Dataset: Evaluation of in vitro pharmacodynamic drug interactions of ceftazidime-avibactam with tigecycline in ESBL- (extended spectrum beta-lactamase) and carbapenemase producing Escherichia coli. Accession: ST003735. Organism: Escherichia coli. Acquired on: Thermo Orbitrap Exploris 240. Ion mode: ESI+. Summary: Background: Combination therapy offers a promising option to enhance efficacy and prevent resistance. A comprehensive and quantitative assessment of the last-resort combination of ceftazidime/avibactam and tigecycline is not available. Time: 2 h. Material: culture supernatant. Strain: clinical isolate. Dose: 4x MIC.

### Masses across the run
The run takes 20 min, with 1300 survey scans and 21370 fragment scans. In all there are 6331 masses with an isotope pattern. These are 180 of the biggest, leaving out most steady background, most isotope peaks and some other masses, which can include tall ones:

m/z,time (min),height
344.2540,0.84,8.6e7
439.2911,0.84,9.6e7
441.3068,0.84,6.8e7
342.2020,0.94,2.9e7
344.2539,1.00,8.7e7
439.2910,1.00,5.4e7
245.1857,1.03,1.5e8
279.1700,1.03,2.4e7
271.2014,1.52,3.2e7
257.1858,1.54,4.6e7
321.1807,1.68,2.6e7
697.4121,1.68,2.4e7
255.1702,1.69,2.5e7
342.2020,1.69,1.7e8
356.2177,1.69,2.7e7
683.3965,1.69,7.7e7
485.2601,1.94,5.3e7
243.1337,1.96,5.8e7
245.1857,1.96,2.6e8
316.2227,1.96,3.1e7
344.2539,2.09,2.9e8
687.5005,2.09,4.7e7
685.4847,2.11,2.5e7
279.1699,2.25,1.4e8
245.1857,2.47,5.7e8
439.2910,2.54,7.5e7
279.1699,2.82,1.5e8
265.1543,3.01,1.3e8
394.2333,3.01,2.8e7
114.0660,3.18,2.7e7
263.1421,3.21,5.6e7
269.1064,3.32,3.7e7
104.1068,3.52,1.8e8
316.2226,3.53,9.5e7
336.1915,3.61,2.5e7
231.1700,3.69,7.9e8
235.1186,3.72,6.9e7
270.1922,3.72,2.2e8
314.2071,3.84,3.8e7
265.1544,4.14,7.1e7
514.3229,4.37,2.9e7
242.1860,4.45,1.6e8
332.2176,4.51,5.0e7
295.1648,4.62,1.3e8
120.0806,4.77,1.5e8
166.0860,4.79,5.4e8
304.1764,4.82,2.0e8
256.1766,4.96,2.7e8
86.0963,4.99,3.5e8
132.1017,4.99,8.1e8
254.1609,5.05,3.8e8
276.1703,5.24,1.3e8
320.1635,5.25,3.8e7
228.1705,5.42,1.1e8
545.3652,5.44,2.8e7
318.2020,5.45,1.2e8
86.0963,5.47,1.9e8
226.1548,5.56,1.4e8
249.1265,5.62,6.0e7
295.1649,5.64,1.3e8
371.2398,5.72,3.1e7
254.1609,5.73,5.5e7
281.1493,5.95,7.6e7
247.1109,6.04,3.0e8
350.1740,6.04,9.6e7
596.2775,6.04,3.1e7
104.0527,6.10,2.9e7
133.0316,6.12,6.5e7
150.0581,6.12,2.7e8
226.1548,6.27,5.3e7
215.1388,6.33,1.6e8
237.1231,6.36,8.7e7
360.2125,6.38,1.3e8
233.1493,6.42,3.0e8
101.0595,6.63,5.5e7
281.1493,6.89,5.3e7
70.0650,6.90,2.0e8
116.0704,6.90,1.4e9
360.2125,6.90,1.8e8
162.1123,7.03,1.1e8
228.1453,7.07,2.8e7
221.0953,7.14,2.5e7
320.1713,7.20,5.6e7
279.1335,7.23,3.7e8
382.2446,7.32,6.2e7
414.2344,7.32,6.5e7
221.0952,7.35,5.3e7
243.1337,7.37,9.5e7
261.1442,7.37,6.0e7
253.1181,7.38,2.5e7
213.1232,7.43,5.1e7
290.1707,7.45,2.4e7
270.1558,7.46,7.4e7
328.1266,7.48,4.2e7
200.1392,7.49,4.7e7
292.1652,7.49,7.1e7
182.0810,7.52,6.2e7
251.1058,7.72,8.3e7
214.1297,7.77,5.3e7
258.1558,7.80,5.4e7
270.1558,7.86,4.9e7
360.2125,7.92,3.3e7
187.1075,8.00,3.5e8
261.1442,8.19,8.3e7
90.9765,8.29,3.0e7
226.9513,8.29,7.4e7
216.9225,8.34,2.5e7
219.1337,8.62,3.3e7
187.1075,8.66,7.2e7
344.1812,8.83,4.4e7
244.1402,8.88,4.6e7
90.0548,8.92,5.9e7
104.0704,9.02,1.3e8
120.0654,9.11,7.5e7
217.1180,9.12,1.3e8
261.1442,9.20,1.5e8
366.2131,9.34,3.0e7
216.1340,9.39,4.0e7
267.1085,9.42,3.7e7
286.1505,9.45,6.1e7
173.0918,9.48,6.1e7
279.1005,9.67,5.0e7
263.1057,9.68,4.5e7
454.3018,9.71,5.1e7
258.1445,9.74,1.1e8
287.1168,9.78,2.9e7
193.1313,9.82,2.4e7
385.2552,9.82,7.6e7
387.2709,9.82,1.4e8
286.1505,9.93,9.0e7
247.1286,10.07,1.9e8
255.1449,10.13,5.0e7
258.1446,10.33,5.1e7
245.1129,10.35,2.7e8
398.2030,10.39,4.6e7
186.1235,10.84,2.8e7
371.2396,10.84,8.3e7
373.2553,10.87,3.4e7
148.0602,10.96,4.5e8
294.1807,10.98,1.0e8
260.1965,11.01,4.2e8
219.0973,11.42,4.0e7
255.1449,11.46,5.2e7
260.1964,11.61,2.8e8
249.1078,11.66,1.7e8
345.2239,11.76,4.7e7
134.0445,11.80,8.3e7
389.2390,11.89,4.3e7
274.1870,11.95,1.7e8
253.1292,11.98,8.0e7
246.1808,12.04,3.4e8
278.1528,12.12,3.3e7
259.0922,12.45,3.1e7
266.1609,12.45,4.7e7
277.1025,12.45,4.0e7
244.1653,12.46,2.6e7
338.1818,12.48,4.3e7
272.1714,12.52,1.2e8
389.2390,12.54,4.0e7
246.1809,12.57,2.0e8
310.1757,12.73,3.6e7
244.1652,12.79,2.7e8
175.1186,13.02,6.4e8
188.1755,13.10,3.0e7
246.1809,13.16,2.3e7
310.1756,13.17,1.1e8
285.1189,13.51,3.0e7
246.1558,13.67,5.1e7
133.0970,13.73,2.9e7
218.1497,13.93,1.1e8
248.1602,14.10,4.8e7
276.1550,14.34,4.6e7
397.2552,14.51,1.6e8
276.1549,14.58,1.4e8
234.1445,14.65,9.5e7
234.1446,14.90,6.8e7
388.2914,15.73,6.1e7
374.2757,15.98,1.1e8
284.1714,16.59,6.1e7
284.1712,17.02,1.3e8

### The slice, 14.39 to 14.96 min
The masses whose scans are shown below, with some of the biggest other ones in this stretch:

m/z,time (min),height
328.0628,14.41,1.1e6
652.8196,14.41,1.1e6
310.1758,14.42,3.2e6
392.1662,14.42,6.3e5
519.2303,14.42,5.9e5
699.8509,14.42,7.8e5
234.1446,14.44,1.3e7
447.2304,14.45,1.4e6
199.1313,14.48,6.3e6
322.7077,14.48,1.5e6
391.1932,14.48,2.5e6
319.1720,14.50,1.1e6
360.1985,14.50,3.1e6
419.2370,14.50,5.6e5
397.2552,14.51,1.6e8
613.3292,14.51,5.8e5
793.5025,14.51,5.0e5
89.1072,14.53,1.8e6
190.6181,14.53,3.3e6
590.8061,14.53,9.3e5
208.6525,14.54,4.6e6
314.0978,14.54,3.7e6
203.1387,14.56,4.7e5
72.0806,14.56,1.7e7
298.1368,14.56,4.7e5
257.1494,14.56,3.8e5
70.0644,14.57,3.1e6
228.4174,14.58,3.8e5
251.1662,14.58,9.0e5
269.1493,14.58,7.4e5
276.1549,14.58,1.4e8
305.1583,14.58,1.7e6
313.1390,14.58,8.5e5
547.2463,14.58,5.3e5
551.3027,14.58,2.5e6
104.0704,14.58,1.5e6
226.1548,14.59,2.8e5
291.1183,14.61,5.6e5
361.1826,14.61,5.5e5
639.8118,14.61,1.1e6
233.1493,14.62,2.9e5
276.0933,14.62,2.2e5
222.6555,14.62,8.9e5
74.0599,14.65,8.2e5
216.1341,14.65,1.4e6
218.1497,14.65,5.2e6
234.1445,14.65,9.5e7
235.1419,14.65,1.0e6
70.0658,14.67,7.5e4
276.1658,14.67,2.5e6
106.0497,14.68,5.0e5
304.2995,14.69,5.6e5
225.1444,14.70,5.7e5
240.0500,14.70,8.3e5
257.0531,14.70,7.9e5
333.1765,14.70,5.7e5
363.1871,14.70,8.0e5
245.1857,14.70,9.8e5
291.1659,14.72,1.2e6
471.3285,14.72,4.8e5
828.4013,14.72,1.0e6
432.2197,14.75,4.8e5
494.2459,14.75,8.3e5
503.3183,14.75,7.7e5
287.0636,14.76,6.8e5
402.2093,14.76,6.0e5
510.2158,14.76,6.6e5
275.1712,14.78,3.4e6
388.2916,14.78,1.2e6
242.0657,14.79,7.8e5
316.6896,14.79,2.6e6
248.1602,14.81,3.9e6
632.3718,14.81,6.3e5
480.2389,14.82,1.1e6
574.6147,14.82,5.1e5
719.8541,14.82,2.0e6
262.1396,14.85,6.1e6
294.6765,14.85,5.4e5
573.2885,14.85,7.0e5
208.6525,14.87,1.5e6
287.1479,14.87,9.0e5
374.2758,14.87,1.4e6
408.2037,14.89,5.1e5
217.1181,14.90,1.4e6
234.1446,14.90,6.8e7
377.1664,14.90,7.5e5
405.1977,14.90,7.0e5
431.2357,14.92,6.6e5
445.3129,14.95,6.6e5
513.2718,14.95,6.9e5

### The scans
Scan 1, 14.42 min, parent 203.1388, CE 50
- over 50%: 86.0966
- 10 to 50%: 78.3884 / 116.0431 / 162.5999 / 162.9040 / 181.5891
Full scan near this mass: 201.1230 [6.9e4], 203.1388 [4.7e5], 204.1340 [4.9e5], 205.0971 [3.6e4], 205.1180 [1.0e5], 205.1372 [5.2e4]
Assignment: The ion is C9H19N2O3+. Some main peaks are unassigned, so the spectrum may be mixed.

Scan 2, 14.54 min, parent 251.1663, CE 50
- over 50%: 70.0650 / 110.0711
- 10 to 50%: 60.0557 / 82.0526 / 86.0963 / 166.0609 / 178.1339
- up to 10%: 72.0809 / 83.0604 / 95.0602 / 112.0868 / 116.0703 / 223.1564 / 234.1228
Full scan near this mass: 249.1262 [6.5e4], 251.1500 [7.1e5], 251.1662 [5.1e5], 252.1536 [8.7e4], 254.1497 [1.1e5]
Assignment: Not annotated. The spectrum may be mixed.

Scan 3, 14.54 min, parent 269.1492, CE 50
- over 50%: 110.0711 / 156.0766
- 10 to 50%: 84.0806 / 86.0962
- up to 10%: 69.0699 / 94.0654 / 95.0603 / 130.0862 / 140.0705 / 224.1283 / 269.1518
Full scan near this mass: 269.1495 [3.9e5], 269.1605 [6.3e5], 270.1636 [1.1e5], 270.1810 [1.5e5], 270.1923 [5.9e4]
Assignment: Tentative composition C13H21N2O4+. The spectrum may be mixed.

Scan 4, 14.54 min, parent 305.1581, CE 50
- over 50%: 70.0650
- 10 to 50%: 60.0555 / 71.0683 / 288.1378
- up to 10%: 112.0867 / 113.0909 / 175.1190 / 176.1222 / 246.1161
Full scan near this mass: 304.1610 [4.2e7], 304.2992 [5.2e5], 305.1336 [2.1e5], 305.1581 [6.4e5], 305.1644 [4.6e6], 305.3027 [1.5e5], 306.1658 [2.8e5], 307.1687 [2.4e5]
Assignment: Fragments with one fitting formula: 112.0867 C5H10N3+, 70.0650 C4H8N+. The spectrum may be mixed.

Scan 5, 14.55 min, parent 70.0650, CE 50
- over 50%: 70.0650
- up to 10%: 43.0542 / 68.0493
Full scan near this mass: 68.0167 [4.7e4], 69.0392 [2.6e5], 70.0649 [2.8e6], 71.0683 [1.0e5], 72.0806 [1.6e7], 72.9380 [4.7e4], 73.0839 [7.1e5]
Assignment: The ion is C4H8N+. Estimated probability 0.99.
Assigned peaks: 43.0542 C3H7+ (loss of HCN) | 70.0650 C4H8N+ precursor

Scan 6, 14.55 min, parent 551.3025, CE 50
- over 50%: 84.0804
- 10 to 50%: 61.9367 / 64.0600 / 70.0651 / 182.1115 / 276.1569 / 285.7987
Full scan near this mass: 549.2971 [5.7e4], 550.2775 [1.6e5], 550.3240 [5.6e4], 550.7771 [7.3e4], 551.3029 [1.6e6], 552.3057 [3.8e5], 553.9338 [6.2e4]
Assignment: Likely formula C11H21N3O5 ([2M+H]+, ion C22H43N6O10+). Another ion of the same compound would help confirm this. Estimated probability 0.84.
Assigned peaks: 70.0651 C4H8N+ | 84.0804 C5H10N+

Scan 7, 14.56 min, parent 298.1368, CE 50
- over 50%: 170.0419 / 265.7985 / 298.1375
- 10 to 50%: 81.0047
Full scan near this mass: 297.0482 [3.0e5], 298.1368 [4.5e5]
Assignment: Elutes with scan 6, and together they fit one molecule, C11H21N3O5, as [2M+H]+ there and [M+Na]+ here. The ion is then C11H21N3NaO5+.
Assigned peaks: 170.0419 C5H9NNaO4+ (loss of C6H12N2O) | 298.1375 C11H21N3NaO5+ precursor

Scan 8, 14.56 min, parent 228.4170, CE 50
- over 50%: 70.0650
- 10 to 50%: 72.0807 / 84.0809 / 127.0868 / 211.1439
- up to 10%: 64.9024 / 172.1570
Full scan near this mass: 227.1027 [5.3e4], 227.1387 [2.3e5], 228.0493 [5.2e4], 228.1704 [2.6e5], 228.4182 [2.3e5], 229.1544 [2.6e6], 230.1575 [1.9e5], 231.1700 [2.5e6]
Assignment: No annotation. The spectrum may be mixed.

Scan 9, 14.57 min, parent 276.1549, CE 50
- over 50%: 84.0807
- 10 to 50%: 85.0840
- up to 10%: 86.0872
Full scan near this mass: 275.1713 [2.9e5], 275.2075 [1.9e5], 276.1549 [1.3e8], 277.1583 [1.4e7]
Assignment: Elutes with scan 6, and together they fit one molecule, C11H21N3O5, as [2M+H]+ there and [M+H]+ here. Tentatively lysylglutamic acid, NCCCCC(N)C(=O)NC(CCC(=O)O)C(=O)O or a related isomer (C11H21N3O5, [M+H]+). Estimated probability 0.50.
Assigned peaks: 84.0807 C5H10N+ (loss of C6H12N2O5)

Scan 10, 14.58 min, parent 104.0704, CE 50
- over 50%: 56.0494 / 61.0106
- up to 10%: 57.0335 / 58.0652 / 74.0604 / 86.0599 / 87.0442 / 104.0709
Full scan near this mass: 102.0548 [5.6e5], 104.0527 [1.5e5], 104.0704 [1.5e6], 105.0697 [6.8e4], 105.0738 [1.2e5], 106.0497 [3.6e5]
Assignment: Likely formula C4H9NO2 ([M+H]+, ion C4H10NO2+). Estimated probability 0.86.
Structure candidates for C4H9NO2 [M+H]+, most likely first: (3-aminooxetan-3-yl)methanol, NC1(CO)COC1: 11% | other: 89%
Assigned peaks: 56.0494 C3H6N+ (loss of CH4O2) | 57.0335 C3H5O+ (loss of CH5NO) | 58.0652 C3H8N+ (loss of CH2O2) | 74.0604 C3H8NO+ (loss of CH2O) | 86.0599 C4H8NO+ (loss of H2O) | 87.0442 C4H7O2+ (loss of NH3) | 104.0709 C4H10NO2+ precursor

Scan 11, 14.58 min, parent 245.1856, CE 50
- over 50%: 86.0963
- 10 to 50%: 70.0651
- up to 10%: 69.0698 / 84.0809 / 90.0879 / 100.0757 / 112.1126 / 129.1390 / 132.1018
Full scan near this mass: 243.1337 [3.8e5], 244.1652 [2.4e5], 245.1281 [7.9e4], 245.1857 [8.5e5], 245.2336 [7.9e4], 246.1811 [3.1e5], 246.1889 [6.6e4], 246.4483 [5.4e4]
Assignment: Tentatively H-Leu-Ile-OH, CCC(C)C(NC(=O)C(N)CC(C)C)C(=O)O or a related isomer (C12H24N2O3, [M+H]+). Estimated probability 0.56.
Assigned peaks: 69.0698 C5H9+ (loss of C7H16N2O3) | 70.0651 C4H8N+ (loss of C8H17NO3) | 84.0809 C5H10N+ (loss of C7H15NO3) | 86.0963 C5H12N+ (loss of C7H13NO3) | 100.0757 C5H10NO+ (loss of C7H15NO2) | 112.1126 C7H14N+ (loss of C5H11NO3) | 129.1390 C7H17N2+ (loss of C5H8O3) | 132.1018 C6H14NO2+ (loss of C6H11NO)

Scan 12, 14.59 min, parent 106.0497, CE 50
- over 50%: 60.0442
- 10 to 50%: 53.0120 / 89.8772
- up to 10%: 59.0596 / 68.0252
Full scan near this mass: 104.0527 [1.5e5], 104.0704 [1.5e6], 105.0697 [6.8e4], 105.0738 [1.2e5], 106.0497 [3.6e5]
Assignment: Likely formula C3H7NO3 ([M+H]+, ion C3H8NO3+). Estimated probability 0.86.
Structure candidates for C3H7NO3 [M+H]+, most likely first: SERINE, NC(CO)C(=O)O: 34% | other: 66%
Assigned peaks: 60.0442 C2H6NO+ (loss of CH2O2)

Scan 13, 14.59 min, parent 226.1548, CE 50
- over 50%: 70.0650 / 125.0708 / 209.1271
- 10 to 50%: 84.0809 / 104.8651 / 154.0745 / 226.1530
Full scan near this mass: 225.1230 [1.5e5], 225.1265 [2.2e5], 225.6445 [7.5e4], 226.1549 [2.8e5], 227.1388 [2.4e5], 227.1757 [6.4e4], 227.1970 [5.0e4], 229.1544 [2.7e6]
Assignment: Likely formula C11H19N3O2 ([M+H]+, ion C11H20N3O2+). Estimated probability 0.82. Class: Carboxylic acids and derivatives.
Assigned peaks: 70.0650 C4H8N+ (loss of C7H12N2O2) | 84.0809 C5H10N+ (loss of C6H10N2O2) | 125.0708 C6H9N2O+ (loss of C5H11NO) | 154.0745 C7H10N2O2+• | 226.1530 C11H20N3O2+ precursor

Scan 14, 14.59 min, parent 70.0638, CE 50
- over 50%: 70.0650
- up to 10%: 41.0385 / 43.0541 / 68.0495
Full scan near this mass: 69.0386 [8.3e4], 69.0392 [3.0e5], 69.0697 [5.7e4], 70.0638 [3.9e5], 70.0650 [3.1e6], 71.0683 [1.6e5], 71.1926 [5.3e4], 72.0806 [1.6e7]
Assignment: Tentative composition C4H8N+. Estimated probability 0.88.
Assigned peaks: 41.0385 C3H5+ (loss of CH3N) | 43.0541 C3H7+ (loss of HCN) | 70.0650 C4H8N+ precursor

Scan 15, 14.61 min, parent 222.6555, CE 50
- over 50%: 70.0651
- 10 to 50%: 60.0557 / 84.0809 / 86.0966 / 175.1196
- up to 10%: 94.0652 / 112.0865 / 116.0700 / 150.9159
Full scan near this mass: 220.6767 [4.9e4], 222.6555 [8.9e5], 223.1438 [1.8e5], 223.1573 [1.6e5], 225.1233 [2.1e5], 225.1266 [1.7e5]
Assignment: Unassigned.

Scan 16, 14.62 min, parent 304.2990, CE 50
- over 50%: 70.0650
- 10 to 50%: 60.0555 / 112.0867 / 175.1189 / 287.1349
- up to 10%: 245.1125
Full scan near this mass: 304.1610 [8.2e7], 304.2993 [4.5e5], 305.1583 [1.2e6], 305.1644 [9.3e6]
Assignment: Tentatively Benzododecinium, CCCCCCCCCCCC[N+](C)(C)Cc1ccccc1 or a related isomer (C21H38N, [M]+). Estimated probability 0.68. The spectrum may be mixed.
Assigned peaks: 70.0650 C4H8N+

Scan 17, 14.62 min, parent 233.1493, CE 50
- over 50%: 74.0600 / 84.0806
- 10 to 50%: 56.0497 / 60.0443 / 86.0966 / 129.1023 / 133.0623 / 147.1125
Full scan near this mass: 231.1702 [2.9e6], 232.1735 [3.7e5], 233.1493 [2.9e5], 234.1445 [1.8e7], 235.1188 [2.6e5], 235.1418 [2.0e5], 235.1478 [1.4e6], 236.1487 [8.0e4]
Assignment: Fragments with one fitting formula: 147.1125 C6H15N2O2+, 129.1023 C6H13N2O+, 86.0966 C5H12N+, 84.0806 C5H10N+, 74.0600 C3H8NO+, 60.0443 C2H6NO+, 56.0497 C3H6N+. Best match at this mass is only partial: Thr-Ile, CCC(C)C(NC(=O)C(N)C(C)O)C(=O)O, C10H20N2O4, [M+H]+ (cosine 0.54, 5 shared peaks).

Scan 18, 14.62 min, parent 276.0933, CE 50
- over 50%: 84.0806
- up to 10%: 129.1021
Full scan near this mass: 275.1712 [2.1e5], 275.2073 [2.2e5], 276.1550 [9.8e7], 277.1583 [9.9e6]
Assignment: Unassigned. The spectrum may be mixed.

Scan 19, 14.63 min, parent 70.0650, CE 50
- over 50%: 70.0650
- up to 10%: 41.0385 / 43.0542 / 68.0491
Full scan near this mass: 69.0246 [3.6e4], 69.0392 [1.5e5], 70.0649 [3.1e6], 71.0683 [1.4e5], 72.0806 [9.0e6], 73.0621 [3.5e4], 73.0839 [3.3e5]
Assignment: The ion is C4H8N+. Possibly formed in the source. Estimated probability 0.99.
Assigned peaks: 41.0385 C3H5+ (loss of CH3N) | 43.0542 C3H7+ (loss of HCN) | 70.0650 C4H8N+ precursor

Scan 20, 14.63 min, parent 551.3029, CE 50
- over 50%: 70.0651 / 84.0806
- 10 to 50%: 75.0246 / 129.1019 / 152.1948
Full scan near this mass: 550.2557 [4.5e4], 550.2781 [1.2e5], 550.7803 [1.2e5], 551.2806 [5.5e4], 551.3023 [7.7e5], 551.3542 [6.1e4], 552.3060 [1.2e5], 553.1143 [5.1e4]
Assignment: Comes out with scan 9, and together they fit one molecule, C11H21N3O5, as [M+H]+ there and [2M+H]+ here. So this ion is probably C22H43N6O10+.
Assigned peaks: 70.0651 C4H8N+ | 84.0806 C5H10N+ | 129.1019 C6H13N2O+

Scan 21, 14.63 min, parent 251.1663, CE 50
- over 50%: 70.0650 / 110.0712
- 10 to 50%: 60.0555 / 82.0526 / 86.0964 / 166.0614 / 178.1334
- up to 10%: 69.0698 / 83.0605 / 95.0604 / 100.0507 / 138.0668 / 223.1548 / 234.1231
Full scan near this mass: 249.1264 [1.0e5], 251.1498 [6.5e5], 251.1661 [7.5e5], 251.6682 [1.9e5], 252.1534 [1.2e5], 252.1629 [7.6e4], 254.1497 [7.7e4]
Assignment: Unassigned.

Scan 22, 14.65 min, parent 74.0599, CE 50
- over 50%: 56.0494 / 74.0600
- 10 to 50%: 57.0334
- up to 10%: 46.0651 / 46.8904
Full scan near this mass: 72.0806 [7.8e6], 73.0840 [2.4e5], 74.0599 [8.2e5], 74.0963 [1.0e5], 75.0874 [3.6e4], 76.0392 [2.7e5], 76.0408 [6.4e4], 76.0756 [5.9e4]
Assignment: The ion is C3H8NO+. Possibly formed in the source. Estimated probability 1.00.
Assigned peaks: 46.0651 C2H8N+ (loss of CO) | 56.0494 C3H6N+ (loss of H2O) | 57.0334 C3H5O+ (loss of NH3) | 74.0600 C3H8NO+ precursor

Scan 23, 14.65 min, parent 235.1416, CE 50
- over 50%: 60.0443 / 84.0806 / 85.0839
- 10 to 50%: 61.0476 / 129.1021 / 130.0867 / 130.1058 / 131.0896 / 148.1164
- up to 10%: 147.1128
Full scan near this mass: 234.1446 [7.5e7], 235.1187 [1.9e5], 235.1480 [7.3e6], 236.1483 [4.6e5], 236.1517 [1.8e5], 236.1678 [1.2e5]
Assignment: Fragments with one fitting formula: 147.1128 C6H15N2O2+, 129.1021 C6H13N2O+, 84.0806 C5H10N+, 60.0443 C2H6NO+. The spectrum may be mixed.

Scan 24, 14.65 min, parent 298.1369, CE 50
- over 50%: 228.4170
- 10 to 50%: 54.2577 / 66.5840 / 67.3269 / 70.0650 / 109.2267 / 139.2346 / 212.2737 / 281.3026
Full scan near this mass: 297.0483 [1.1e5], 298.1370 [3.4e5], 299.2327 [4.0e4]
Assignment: Appears at about the same time as scan 9, and together they fit one molecule, C11H21N3O5, as [M+H]+ there and [M+Na]+ here. That would make the ion C11H21N3NaO5+.

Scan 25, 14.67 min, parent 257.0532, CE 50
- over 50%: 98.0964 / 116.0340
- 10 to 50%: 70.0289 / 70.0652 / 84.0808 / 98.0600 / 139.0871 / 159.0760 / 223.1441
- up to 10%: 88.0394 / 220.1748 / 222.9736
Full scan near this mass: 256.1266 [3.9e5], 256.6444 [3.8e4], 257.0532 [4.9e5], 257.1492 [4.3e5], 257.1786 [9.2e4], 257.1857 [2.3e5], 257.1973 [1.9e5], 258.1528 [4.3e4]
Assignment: Precursor loses C2H8NO4P to 116.0340. Fragments with one fitting formula: 159.0760 C6H11N2O3+, 116.0340 C4H6NO3+, 98.0600 C5H8NO+, 88.0394 C3H6NO2+, 70.0652 C4H8N+, 70.0289 C3H4NO+. The spectrum may be mixed.

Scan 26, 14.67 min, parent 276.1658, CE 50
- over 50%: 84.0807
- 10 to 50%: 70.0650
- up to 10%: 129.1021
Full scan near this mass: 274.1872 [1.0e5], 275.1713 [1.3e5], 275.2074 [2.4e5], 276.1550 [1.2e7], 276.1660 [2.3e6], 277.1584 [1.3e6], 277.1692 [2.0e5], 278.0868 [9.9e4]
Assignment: Fragments with one fitting formula: 129.1021 C6H13N2O+, 70.0650 C4H8N+. Ranked ion formulas (unconfirmed): C10H22N5O4+ 0.26. The spectrum may be mixed.

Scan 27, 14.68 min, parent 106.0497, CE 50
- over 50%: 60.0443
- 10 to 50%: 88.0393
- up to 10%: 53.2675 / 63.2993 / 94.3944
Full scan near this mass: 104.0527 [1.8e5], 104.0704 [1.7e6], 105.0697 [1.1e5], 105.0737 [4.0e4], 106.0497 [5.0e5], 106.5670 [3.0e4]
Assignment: Likely formula C3H7NO3 ([M+H]+, ion C3H8NO3+). Estimated probability 1.00.
Structure candidates for C3H7NO3 [M+H]+, most likely first: SERINE, NC(CO)C(=O)O: 46% | other: 54%
Assigned peaks: 60.0443 C2H6NO+ (loss of CH2O2) | 88.0393 C3H6NO2+ (loss of H2O)

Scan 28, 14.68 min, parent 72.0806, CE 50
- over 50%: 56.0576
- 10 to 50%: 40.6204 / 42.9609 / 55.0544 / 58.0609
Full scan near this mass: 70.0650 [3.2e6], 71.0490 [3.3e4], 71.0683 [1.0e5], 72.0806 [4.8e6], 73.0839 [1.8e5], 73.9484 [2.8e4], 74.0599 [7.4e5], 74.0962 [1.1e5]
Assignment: Tentative composition C4H10N+. Possibly formed in the source. Some main peaks are unassigned, so the spectrum may be mixed.

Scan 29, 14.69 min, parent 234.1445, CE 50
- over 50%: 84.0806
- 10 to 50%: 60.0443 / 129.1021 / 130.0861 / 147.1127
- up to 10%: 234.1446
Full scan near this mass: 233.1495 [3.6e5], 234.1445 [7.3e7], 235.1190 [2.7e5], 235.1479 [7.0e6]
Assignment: [M+H]+ of C9H19N3O4; probably Seryl-lysine, NCCCCC(NC(=O)C(N)CO)C(=O)O or a near isomer. Estimated probability 0.78.
Assigned peaks: 60.0443 C2H6NO+ (loss of C7H14N2O3) | 84.0806 C5H10N+ (loss of C4H10N2O4) | 129.1021 C6H13N2O+ (loss of C3H7NO3) | 130.0861 C6H12NO2+ (loss of C3H8N2O2) | 147.1127 C6H15N2O2+ (loss of C3H5NO2) | 234.1446 C9H20N3O4+ precursor

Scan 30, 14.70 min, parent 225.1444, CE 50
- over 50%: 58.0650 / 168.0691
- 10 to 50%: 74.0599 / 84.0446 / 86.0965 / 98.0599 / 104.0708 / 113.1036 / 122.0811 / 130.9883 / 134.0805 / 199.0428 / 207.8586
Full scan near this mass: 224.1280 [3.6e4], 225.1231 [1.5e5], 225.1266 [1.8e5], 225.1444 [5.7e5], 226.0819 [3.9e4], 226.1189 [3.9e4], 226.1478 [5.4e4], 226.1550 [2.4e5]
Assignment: Precursor loses C3H9NO2 to 134.0805. Fragments with one fitting formula: 122.0811 C4H12NO3+, 104.0708 C4H10NO2+, 86.0965 C5H12N+, 74.0599 C3H8NO+, 58.0650 C3H8N+.

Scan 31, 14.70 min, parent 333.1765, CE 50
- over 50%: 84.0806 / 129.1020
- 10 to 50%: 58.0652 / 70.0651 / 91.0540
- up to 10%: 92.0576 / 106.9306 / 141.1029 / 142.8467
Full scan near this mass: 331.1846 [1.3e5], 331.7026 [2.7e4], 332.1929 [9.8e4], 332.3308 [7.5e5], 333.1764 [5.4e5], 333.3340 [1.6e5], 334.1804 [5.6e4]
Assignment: Likely formula C13H24N4O6 ([M+H]+, ion C13H25N4O6+). Estimated probability 0.83.
Assigned peaks: 58.0652 C3H8N+ | 70.0651 C4H8N+ | 84.0806 C5H10N+ | 91.0540 C7H7+ | 129.1020 C6H13N2O+ | 141.1029 C7H13N2O+ (loss of C6H12N2O5)

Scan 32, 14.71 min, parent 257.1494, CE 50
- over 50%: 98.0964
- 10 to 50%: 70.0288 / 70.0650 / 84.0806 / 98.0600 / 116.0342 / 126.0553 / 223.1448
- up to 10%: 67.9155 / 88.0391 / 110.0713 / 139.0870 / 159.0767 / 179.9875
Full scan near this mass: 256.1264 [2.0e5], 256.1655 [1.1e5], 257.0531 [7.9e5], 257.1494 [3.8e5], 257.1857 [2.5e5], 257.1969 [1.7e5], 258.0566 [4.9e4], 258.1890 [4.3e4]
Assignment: Tentative composition C12H21N2O4+. Estimated probability 0.71. The spectrum may be mixed.
Assigned peaks: 70.0288 C3H4NO+ (loss of C9H17NO3) | 70.0650 C4H8N+ (loss of C8H13NO4) | 84.0806 C5H10N+ (loss of C7H11NO4) | 88.0391 C3H6NO2+ (loss of C9H15NO2) | 98.0600 C5H8NO+ (loss of C7H13NO3) | 98.0964 C6H12N+ (loss of C6H9NO4) | 116.0342 C4H6NO3+ (loss of C8H15NO) | 126.0553 C6H8NO2+ (loss of C6H13NO2) | 139.0870 C7H11N2O+ (loss of C5H10O3) | 159.0767 C6H11N2O3+ (loss of C6H10O)

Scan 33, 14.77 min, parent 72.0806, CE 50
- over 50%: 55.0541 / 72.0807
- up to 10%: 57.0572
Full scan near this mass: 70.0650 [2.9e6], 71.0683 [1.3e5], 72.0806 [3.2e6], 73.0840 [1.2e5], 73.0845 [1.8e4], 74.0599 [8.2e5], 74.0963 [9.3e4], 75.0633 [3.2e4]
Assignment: The ion is C4H10N+. Possibly formed in the source. Estimated probability 1.00.
Assigned peaks: 55.0541 C4H7+ (loss of NH3) | 72.0807 C4H10N+ precursor

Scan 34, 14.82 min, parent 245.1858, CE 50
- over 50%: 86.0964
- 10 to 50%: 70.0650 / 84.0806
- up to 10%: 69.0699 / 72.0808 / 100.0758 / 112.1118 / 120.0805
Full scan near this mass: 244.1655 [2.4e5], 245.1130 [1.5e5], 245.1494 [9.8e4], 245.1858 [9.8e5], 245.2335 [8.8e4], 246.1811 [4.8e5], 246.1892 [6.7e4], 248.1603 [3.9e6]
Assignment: Tentatively H-Leu-Ile-OH, CCC(C)C(NC(=O)C(N)CC(C)C)C(=O)O or a related isomer (C12H24N2O3, [M+H]+). Estimated probability 0.56.
Assigned peaks: 69.0699 C5H9+ (loss of C7H16N2O3) | 70.0650 C4H8N+ (loss of C8H17NO3) | 72.0808 C4H10N+ (loss of C8H15NO3) | 84.0806 C5H10N+ (loss of C7H15NO3) | 86.0964 C5H12N+ (loss of C7H13NO3) | 100.0758 C5H10NO+ (loss of C7H15NO2) | 112.1118 C7H14N+ (loss of C5H11NO3) | 120.0805 C8H10N+

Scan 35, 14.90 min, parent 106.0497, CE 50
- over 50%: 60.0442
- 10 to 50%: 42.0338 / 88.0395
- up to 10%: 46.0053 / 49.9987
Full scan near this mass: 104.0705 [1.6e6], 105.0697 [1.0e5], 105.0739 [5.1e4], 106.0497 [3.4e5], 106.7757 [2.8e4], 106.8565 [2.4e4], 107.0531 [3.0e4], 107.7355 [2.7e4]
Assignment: [M+H]+ of C3H7NO3, probably SERINE, NC(CO)C(=O)O. Estimated probability 0.72.
Structure candidates for C3H7NO3 [M+H]+, most likely first: SERINE, NC(CO)C(=O)O: 72% | other: 28%
Assigned peaks: 42.0338 C2H4N+ (loss of CH2O2 + H2O) | 60.0442 C2H6NO+ (loss of CH2O2) | 88.0395 C3H6NO2+ (loss of H2O)

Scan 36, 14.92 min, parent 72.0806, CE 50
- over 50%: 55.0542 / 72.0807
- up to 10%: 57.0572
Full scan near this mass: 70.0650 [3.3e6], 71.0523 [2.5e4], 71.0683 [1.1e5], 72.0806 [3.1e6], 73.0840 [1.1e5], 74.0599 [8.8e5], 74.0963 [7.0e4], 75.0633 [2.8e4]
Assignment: The ion is C4H10N+. Possibly formed in the source. Estimated probability 1.00.
Assigned peaks: 55.0542 C4H7+ (loss of NH3) | 72.0807 C4H10N+ precursor

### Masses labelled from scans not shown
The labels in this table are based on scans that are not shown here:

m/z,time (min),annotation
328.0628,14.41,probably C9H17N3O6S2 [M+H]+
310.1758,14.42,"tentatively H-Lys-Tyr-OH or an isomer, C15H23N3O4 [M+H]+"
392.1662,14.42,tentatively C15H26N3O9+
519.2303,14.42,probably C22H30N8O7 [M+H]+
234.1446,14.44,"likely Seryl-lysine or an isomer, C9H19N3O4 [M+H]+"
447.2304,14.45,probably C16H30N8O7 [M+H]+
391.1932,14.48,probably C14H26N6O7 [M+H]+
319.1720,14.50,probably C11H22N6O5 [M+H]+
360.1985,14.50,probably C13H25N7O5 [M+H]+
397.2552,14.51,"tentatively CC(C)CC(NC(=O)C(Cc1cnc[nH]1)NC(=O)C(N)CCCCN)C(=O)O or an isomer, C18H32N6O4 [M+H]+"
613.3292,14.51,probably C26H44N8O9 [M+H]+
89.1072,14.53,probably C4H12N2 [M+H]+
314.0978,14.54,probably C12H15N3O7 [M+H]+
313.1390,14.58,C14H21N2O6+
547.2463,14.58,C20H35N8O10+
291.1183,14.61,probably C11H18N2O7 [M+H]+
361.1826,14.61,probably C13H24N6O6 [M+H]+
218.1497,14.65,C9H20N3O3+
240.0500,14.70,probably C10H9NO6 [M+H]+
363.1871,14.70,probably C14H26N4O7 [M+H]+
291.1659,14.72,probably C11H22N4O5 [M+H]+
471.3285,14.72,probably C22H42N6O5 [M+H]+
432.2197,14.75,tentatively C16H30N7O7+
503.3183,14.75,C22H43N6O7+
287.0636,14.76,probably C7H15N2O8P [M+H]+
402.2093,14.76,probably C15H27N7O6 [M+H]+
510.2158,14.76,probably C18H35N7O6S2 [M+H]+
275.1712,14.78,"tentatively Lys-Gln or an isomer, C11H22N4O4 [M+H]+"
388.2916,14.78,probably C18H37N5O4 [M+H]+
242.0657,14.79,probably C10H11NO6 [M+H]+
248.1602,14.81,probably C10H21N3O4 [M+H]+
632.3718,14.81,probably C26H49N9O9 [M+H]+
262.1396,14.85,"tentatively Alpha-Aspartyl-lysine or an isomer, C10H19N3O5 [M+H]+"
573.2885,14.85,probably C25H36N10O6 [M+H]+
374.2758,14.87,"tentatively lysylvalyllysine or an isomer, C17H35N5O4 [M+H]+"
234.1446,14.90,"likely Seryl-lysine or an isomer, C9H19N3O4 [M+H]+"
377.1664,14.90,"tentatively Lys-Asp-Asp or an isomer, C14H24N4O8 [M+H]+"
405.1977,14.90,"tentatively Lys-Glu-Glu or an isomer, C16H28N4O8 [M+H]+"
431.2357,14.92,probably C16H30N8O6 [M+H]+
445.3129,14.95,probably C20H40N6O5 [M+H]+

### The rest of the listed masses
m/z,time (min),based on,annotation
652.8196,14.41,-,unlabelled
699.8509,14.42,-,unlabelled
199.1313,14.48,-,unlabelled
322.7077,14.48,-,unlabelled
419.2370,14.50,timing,probably [M+Na]+ of the molecule that gives 397.2552 (C18H32N6O4)
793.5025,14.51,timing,probably [2M+H]+ of the molecule that gives 397.2552 (C18H32N6O4)
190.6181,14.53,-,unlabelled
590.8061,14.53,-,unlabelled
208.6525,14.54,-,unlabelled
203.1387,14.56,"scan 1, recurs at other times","probably C9H19N2O3+ (the spectrum may be mixed) (perhaps background, or a peak's tail)"
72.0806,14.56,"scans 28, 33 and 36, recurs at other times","tentatively C4H10N+ (the spectrum may be mixed) (perhaps background, or a peak's tail)"
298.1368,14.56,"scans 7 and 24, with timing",probably [M+Na]+ of the molecule that gives 276.1549 (tentatively lysylglutamic acid or an isomer)
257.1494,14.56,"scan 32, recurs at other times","tentatively C12H21N2O4+ (the spectrum may be mixed) (perhaps background, or a peak's tail)"
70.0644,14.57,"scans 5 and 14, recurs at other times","C4H8N+ (perhaps background, or a peak's tail)"
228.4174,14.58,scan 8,unlabelled
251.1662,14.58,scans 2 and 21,unlabelled
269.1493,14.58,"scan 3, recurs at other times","tentatively C13H21N2O4+ (the spectrum may be mixed) (perhaps background, or a peak's tail)"
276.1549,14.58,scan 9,"tentatively lysylglutamic acid or an isomer, C11H21N3O5 [M+H]+"
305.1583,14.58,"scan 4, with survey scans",probably an isotope peak of 304.1610
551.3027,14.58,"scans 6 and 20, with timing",probably [2M+H]+ of the molecule that gives 276.1549 (tentatively lysylglutamic acid or an isomer)
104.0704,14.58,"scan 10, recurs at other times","probably C4H9NO2 [M+H]+ (perhaps background, or a peak's tail)"
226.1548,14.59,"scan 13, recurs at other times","probably C11H19N3O2 [M+H]+ (perhaps background, or a peak's tail)"
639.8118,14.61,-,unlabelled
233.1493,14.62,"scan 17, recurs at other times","unlabelled (perhaps background, or a peak's tail)"
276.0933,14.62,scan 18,unlabelled
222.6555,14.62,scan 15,unlabelled
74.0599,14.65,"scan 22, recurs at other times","C3H8NO+ (perhaps background, or a peak's tail)"
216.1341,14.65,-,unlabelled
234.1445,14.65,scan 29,"likely Seryl-lysine or an isomer, C9H19N3O4 [M+H]+"
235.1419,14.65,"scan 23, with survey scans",probably an isotope peak of 234.1445
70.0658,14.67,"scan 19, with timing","C4H8N+, probably an in-source fragment of the molecule that gives 333.1765 (C13H24N4O6)"
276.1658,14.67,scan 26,unlabelled
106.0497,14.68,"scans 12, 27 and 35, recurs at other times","likely SERINE, C3H7NO3 [M+H]+ (perhaps background, or a peak's tail)"
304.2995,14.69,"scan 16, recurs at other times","tentatively Benzododecinium or an isomer, C21H38N [M]+ (the spectrum may be mixed), usually a lab contaminant (perhaps background, or a peak's tail)"
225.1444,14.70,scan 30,unlabelled
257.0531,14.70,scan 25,unlabelled
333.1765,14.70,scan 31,probably C13H24N4O6 [M+H]+
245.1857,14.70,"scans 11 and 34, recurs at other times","tentatively H-Leu-Ile-OH or an isomer, C12H24N2O3 [M+H]+ (perhaps background, or a peak's tail)"
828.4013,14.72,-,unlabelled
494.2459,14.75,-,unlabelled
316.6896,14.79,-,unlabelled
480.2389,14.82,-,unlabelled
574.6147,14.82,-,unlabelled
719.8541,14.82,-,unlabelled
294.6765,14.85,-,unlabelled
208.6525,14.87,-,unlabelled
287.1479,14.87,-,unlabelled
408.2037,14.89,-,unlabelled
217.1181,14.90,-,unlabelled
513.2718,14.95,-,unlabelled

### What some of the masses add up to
- At 14.51 min, 3 masses probably come from one molecule, tentatively CC(C)CC(NC(=O)C(Cc1cnc[nH]1)NC(=O)C(N)CCCCN)C(=O)O or an isomer (C18H32N6O4): 397.2552 [M+H]+, 419.2370 [M+Na]+ and 793.5025 [2M+H]+.
- At 14.58 min, 3 masses probably come from one molecule, tentatively lysylglutamic acid or an isomer (C11H21N3O5): 276.1549 [M+H]+, 298.1368 [M+Na]+ and 551.3027 [2M+H]+.
- At 14.70 min, 2 masses probably come from one molecule, C13H24N4O6: 333.1765 [M+H]+ and 70.0658 fragment.